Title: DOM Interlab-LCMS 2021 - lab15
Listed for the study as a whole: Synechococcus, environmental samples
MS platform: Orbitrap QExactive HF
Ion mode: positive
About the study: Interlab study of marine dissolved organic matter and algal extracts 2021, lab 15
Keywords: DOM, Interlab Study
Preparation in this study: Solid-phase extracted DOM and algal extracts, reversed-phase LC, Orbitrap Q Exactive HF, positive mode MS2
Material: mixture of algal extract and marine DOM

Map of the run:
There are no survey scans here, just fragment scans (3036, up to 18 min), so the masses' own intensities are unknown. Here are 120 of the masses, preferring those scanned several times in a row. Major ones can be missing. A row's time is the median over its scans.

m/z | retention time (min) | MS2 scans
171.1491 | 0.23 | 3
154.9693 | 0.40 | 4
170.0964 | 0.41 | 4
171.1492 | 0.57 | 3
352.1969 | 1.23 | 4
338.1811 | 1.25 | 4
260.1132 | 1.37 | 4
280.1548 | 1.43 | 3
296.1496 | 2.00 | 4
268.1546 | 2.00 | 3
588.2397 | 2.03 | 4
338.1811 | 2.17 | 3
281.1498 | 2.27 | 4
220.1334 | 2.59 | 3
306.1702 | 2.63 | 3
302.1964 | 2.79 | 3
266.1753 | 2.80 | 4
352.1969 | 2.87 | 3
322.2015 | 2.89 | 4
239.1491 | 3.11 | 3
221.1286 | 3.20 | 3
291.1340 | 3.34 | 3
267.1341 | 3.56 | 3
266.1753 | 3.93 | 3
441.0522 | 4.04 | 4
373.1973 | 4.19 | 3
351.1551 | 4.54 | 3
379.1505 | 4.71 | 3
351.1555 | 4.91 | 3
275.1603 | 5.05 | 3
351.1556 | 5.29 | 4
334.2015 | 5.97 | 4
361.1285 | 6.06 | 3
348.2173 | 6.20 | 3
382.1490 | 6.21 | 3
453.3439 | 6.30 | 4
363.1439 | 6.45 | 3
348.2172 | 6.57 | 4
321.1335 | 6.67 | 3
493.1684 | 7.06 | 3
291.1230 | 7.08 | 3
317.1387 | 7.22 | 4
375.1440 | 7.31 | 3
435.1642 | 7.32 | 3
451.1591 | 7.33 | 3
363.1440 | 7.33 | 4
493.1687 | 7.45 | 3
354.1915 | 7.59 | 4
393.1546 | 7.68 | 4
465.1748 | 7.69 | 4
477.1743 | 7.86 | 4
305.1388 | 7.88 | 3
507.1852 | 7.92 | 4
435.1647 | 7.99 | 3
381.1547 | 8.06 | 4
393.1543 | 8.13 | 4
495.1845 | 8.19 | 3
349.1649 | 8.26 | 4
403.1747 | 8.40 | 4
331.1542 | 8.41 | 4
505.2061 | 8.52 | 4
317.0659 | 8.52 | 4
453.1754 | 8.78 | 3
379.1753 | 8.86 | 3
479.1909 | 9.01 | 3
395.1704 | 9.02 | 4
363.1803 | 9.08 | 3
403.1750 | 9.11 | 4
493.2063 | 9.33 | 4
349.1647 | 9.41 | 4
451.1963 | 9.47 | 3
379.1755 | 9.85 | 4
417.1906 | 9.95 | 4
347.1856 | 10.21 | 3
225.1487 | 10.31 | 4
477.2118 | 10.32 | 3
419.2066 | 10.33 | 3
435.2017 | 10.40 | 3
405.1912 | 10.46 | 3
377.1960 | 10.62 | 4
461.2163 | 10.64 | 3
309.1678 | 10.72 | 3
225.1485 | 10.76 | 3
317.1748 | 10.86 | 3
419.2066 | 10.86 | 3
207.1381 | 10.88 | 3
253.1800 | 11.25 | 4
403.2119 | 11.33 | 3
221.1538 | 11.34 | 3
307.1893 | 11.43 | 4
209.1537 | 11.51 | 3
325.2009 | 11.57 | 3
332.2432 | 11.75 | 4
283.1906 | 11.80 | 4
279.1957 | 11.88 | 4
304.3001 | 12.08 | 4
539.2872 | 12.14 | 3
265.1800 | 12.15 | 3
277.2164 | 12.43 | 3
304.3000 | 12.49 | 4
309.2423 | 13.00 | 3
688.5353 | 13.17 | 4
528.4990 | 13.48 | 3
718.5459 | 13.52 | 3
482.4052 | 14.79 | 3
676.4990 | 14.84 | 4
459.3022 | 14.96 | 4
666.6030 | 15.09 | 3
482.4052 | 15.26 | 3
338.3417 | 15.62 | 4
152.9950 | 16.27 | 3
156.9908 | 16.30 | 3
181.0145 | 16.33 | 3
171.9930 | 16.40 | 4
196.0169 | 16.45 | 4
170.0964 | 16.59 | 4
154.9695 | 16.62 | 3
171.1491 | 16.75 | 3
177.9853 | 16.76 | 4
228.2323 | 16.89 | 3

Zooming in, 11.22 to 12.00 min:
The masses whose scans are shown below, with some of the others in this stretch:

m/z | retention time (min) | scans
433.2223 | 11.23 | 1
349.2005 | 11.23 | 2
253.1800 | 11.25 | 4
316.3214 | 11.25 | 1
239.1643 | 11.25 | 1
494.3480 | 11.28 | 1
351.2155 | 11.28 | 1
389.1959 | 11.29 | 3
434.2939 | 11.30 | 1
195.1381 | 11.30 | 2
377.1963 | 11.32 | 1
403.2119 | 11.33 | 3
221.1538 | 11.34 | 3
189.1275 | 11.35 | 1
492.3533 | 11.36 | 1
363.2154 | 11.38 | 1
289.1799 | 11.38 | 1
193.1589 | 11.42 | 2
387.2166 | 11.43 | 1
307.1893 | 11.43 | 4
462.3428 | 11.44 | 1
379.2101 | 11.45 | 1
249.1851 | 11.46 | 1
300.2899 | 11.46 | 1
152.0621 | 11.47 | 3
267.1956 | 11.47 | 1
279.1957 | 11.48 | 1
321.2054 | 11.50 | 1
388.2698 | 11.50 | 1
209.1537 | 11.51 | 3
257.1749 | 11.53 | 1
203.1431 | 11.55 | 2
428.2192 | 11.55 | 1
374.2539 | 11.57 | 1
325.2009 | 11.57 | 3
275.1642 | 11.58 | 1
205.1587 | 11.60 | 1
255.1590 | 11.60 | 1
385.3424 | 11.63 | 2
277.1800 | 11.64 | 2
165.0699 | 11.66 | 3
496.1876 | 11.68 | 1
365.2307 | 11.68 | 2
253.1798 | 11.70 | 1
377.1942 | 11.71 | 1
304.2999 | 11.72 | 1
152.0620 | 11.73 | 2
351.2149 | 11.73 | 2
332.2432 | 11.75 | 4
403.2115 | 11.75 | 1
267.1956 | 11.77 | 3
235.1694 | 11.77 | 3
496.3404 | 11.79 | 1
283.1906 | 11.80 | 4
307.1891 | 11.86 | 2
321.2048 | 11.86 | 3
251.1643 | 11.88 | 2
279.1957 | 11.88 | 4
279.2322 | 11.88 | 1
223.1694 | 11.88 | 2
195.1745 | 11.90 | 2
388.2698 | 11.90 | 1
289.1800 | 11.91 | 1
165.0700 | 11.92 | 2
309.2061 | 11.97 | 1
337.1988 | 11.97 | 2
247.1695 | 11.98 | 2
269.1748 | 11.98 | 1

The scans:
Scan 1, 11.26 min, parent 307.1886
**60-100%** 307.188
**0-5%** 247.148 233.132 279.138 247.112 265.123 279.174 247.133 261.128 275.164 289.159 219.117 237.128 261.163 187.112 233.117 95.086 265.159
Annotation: Losses from the precursor: CH4O to 275.164. Low-mass fragments fit 95.086 C7H11+.

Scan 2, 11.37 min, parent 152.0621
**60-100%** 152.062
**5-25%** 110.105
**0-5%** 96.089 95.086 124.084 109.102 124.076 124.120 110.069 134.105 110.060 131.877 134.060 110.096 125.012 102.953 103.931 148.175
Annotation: Unassigned.

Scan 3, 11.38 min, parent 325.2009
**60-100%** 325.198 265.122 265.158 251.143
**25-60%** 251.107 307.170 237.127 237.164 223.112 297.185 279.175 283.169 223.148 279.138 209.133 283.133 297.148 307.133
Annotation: Reads as calcium adduct ion (CaC13H32N3O2Na+).

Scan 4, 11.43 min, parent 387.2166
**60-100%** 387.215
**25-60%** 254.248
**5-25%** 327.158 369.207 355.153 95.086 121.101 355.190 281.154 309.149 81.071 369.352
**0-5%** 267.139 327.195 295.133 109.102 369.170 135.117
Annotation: Composition C23H31O5+; not identified further.

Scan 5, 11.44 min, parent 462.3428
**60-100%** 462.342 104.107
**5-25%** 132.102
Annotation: [M+H]+ of C24H47NO7; a weak lead is LDGCC 14:0, CCCCCCCCCCCCCC(=O)OCC(O)COC(OCC[N+](C)(C)C)C(=O)[O-] or something close to it.
Annotated peaks: 104.107 = C5H14NO+; 132.102 = C6H14NO2+; 462.342 = C24H48NO7+ precursor

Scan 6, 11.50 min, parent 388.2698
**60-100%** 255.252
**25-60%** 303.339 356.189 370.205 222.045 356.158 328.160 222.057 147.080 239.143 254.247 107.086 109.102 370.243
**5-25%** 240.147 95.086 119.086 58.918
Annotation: Low-mass fragments fit 119.086 C9H11+, 109.102 C8H13+, 107.086 C8H11+, 95.086 C7H11+.

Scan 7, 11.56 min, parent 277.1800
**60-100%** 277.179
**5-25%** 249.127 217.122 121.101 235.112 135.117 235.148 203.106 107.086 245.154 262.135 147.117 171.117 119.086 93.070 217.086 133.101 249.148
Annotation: Composition C17H25O3+; not identified further.
Annotated peaks: 93.070 = C7H9+; 107.086 = C8H11+; 119.086 = C9H11+; 121.101 = C9H13+; 133.101 = C10H13+; 135.117 = C10H15+; 147.117 = C11H15+; 171.117 = C13H15+; 203.106 = C13H15O2+ loss of C4H10O; 217.122 = C14H17O2+ loss of C3H8O; 245.154 = C16H21O2+ loss of CH4O; 249.148 = C15H21O3+ loss of C2H4; 277.179 = C17H25O3+ precursor

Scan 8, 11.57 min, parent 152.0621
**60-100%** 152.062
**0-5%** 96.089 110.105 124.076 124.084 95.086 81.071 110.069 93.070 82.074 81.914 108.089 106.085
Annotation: No confident match or formula.

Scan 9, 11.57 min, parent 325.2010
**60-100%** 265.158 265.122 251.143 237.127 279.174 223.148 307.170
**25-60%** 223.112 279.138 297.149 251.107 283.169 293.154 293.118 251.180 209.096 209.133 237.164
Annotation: Reads as calcium adduct ion (CaC13H32N3O2Na+).

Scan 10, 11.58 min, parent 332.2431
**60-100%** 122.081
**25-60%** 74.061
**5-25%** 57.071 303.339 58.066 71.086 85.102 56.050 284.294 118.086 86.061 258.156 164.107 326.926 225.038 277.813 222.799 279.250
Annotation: Formula candidates: C17H34NO5+, score 0.83. If C17H34NO5+: peaks explained: 164.107 C10H14NO+, 122.081 C4H12NO3+, 118.086 C5H12NO2+, 86.061 C4H8NO+, 85.102 C6H13+, 74.061 C3H8NO+, 71.086 C5H11+, 58.066 C3H8N+, 57.071 C4H9+, 56.050 C3H6N+.

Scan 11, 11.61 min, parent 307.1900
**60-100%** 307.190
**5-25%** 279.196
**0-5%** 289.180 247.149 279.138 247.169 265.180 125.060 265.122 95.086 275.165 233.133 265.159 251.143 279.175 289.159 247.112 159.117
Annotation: Composition C18H27O4+; not identified further. This scan alone may not settle the call.
Annotated peaks: 95.086 = C7H11+; 125.060 = C7H9O2+; 159.117 = C12H15+; 247.169 = C16H23O2+ loss of C2H4O2; 265.180 = C16H25O3+ loss of C2H2O; 275.165 = C17H23O3+ loss of CH4O; 279.196 = C17H27O3+ loss of CO; 289.180 = C18H25O3+ loss of H2O; 307.190 = C18H27O4+ precursor

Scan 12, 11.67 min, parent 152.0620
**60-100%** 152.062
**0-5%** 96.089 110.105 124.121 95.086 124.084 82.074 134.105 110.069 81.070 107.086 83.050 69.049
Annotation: Unknown.

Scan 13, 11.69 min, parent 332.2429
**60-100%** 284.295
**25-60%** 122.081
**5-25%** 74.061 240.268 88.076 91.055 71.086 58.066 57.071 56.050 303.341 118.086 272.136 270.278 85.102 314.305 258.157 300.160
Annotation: Tentative composition C17H34NO5+.
Annotated peaks: 56.050 = C3H6N+; 57.071 = C4H9+; 58.066 = C3H8N+; 71.086 = C5H11+; 74.061 = C3H8NO+; 85.102 = C6H13+; 88.076 = C4H10NO+; 91.055 = C7H7+; 118.086 = C5H12NO2+; 122.081 = C4H12NO3+

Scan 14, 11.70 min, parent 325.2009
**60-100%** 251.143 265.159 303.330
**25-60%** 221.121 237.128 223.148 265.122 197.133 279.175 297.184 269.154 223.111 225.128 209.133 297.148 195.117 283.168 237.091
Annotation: Tentative composition C18H29O5+. This ion alone may not settle the call.

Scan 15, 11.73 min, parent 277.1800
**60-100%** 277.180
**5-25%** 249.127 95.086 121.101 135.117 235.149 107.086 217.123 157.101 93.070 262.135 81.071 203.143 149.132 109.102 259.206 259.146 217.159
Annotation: Composition C17H25O3+; not identified further.
Annotated peaks: 81.071 = C6H9+; 93.070 = C7H9+; 95.086 = C7H11+; 107.086 = C8H11+; 109.102 = C8H13+; 121.101 = C9H13+; 135.117 = C10H15+; 149.132 = C11H17+; 157.101 = C12H13+; 203.143 = C14H19O+ loss of C3H6O2; 217.123 = C14H17O2+ loss of C3H8O; 217.159 = C15H21O+ loss of C2H4O2; 277.180 = C17H25O3+ precursor

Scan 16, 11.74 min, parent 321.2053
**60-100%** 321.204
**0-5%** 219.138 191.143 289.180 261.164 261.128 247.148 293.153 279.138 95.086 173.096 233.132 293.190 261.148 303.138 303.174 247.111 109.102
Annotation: Formula candidates: C19H29O4+, score 0.77. Top candidate: [M+H]+ of C19H28O4. If C19H29O4+: fragments: 289.180 C18H25O3+, 261.148 C16H21O3+, 233.132 C18H17+, 219.138 C14H19O2+, 191.143 C13H19O+, 173.096 C12H13O+, 109.102 C8H13+, 95.086 C7H11+. Losses from the precursor: CH4O to 289.180.

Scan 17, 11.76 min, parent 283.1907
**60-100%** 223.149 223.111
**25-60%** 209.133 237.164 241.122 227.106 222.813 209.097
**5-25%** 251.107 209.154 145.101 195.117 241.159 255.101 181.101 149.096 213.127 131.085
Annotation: Tentative composition C16H27O4+. The call may need more than this one scan.

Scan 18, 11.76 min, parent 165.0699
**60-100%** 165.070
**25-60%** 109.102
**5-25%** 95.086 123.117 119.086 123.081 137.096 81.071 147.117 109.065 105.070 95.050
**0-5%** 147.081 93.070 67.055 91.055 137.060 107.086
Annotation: Composition C13H9+; not identified further. May be an in-source fragment.

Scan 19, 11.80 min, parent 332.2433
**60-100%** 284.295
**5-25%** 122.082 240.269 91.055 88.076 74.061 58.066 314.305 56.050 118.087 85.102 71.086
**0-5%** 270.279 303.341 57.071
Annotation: Tentative composition C17H34NO5+.

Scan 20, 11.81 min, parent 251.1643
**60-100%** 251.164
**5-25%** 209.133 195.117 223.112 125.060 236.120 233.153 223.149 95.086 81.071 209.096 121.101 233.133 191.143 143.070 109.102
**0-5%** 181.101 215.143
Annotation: Composition C15H23O3+; not identified further.
Annotated peaks: 81.071 = C6H9+; 95.086 = C7H11+; 109.102 = C8H13+; 121.101 = C9H13+; 125.060 = C7H9O2+; 143.070 = C7H11O3+; 181.101 = C14H13+; 191.143 = C13H19O+ loss of C2H4O2; 215.143 = C15H19O+ loss of 2 H2O; 233.153 = C15H21O2+ loss of H2O; 251.164 = C15H23O3+ precursor

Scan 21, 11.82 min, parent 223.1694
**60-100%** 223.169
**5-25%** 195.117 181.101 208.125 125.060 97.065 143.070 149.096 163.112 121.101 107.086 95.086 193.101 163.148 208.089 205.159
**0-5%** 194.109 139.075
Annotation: Tentative composition C14H23O2+.
Annotated peaks: 95.086 = C7H11+; 97.065 = C6H9O+; 107.086 = C8H11+; 121.101 = C9H13+; 125.060 = C7H9O2+ loss of C7H14; 139.075 = C8H11O2+ loss of C6H12; 149.096 = C10H13O+ loss of C4H10O; 163.112 = C11H15O+ loss of C3H8O; 163.148 = C12H19+ loss of C2H4O2; 205.159 = C14H21O+ loss of H2O; 223.169 = C14H23O2+ precursor

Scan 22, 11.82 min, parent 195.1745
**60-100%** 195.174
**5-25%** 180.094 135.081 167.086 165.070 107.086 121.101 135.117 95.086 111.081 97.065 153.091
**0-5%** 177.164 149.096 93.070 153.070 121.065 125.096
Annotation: Composition C13H23O+; not identified further.

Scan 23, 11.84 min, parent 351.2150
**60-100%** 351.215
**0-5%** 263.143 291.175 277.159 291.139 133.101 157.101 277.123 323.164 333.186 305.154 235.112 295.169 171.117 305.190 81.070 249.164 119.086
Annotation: Reads as calcium adduct ion (CaC18H35N2S+).

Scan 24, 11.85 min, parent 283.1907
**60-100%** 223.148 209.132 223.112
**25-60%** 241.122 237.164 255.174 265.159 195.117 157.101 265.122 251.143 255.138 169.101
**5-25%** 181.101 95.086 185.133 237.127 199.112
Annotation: Tentative composition C16H27O4+. This ion alone may not settle the call.

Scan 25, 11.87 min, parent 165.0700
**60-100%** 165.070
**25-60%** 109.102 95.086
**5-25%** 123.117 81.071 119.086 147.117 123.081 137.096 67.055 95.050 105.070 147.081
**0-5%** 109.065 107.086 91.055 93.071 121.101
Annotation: Composition C13H9+; not identified further. May be an in-source fragment.

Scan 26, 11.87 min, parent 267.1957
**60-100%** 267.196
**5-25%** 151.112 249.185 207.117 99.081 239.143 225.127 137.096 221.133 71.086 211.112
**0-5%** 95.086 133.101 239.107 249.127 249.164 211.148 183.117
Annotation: C16H27O3+; most likely C16H26O3 as [M+H]+. No structure assigned.
Annotated peaks: 71.086 = C5H11+; 95.086 = C7H11+; 99.081 = C6H11O+; 133.101 = C10H13+; 137.096 = C9H13O+; 151.112 = C10H15O+; 183.117 = C14H15+; 249.185 = C16H25O2+ loss of H2O; 267.196 = C16H27O3+ precursor

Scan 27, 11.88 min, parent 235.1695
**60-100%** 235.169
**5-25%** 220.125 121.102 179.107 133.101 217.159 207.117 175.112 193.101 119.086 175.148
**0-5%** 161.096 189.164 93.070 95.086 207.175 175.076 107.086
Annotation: Composition C15H23O2+; not identified further.
Annotated peaks: 93.070 = C7H9+; 95.086 = C7H11+; 107.086 = C8H11+; 119.086 = C9H11+; 121.102 = C9H13+; 133.101 = C10H13+; 161.096 = C11H13O+ loss of C4H10O; 175.112 = C12H15O+ loss of C3H8O; 175.148 = C13H19+ loss of C2H4O2; 179.107 = C11H15O2+ loss of C4H8; 189.164 = C14H21+ loss of CH2O2; 207.175 = C14H23O+ loss of CO; 217.159 = C15H21O+ loss of H2O; 235.169 = C15H23O2+ precursor

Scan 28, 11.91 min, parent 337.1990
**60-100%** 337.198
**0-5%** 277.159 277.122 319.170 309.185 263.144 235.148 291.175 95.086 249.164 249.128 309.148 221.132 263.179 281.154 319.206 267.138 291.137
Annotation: Reads as calcium adduct ion (CaC17H33N2S+).

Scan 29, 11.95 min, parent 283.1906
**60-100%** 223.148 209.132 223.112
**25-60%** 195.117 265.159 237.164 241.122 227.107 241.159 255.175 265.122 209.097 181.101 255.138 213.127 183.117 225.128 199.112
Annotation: Composition C16H27O4+; not identified further. This ion alone may not settle the call.

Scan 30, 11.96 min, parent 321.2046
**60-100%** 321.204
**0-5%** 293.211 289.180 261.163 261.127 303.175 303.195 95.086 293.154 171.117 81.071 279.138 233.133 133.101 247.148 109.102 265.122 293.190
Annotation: Losses from the precursor: H2O to 303.195, CO to 293.211, CH4O to 289.180. Low-mass fragments fit 171.117 C13H15+, 133.101 C10H13+, 109.102 C8H13+, 95.086 C7H11+, 81.071 C6H9+.

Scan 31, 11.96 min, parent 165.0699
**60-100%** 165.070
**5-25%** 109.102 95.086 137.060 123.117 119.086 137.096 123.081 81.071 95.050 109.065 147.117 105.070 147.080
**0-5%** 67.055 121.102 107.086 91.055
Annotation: Low-mass fragments fit 91.055 C7H7+. Possible markers: 91.055 (benzyl or tropylium).

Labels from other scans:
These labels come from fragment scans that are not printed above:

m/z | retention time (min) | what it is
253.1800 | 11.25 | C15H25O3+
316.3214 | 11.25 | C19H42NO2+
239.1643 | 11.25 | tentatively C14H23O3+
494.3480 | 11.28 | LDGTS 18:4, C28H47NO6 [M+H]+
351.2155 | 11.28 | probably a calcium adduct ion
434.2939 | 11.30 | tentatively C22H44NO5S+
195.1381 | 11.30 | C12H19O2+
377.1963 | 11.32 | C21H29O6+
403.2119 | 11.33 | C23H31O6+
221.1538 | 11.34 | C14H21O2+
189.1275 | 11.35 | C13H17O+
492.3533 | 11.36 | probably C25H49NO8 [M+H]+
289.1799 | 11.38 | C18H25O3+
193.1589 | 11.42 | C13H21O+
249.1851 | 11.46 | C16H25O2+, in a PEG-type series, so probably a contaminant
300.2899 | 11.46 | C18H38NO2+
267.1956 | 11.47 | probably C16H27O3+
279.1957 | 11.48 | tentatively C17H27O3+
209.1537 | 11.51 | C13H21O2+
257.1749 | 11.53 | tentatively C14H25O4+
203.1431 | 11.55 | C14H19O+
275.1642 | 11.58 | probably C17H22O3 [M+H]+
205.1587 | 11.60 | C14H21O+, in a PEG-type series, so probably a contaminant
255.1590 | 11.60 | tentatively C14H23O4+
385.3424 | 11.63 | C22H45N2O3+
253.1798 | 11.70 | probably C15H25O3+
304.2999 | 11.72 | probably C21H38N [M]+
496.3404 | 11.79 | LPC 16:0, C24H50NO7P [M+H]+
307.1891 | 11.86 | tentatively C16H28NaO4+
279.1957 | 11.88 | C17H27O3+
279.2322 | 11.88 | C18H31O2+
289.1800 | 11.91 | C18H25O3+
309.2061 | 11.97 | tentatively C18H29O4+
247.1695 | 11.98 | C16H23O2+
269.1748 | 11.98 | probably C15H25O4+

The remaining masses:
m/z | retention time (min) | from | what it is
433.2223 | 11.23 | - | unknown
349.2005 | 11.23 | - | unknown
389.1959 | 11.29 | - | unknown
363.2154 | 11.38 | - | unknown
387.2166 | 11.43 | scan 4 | probably C23H31O5+
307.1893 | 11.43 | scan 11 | probably C18H27O4+
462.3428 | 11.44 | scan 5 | tentatively LDGCC 14:0 or an isomer, C24H47NO7 [M+H]+
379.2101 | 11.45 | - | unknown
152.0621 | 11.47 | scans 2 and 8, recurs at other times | unknown (perhaps background, or a peak's tail)
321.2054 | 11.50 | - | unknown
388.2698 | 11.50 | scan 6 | unknown
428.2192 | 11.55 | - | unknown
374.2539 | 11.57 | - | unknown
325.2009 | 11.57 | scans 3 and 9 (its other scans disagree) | probably a calcium adduct ion
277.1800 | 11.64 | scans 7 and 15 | C17H25O3+
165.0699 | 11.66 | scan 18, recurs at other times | probably C13H9+ (perhaps background, or a peak's tail)
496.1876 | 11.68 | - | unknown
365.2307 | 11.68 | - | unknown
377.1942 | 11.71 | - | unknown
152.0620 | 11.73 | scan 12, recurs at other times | unknown (perhaps background, or a peak's tail)
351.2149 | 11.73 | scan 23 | probably a calcium adduct ion
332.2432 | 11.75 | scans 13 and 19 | tentatively C17H34NO5+
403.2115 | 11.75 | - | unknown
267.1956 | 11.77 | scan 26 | probably C16H26O3 [M+H]+
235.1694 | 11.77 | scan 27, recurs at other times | C15H23O2+ (perhaps background, or a peak's tail)
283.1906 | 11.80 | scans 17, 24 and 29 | tentatively C16H27O4+
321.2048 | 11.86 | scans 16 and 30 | unknown
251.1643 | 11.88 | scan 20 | C15H23O3+
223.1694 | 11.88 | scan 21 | tentatively C14H23O2+
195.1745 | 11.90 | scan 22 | probably C13H23O+
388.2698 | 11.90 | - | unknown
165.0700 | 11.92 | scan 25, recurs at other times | probably C13H9+ (perhaps background, or a peak's tail)
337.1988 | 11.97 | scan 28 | probably a calcium adduct ion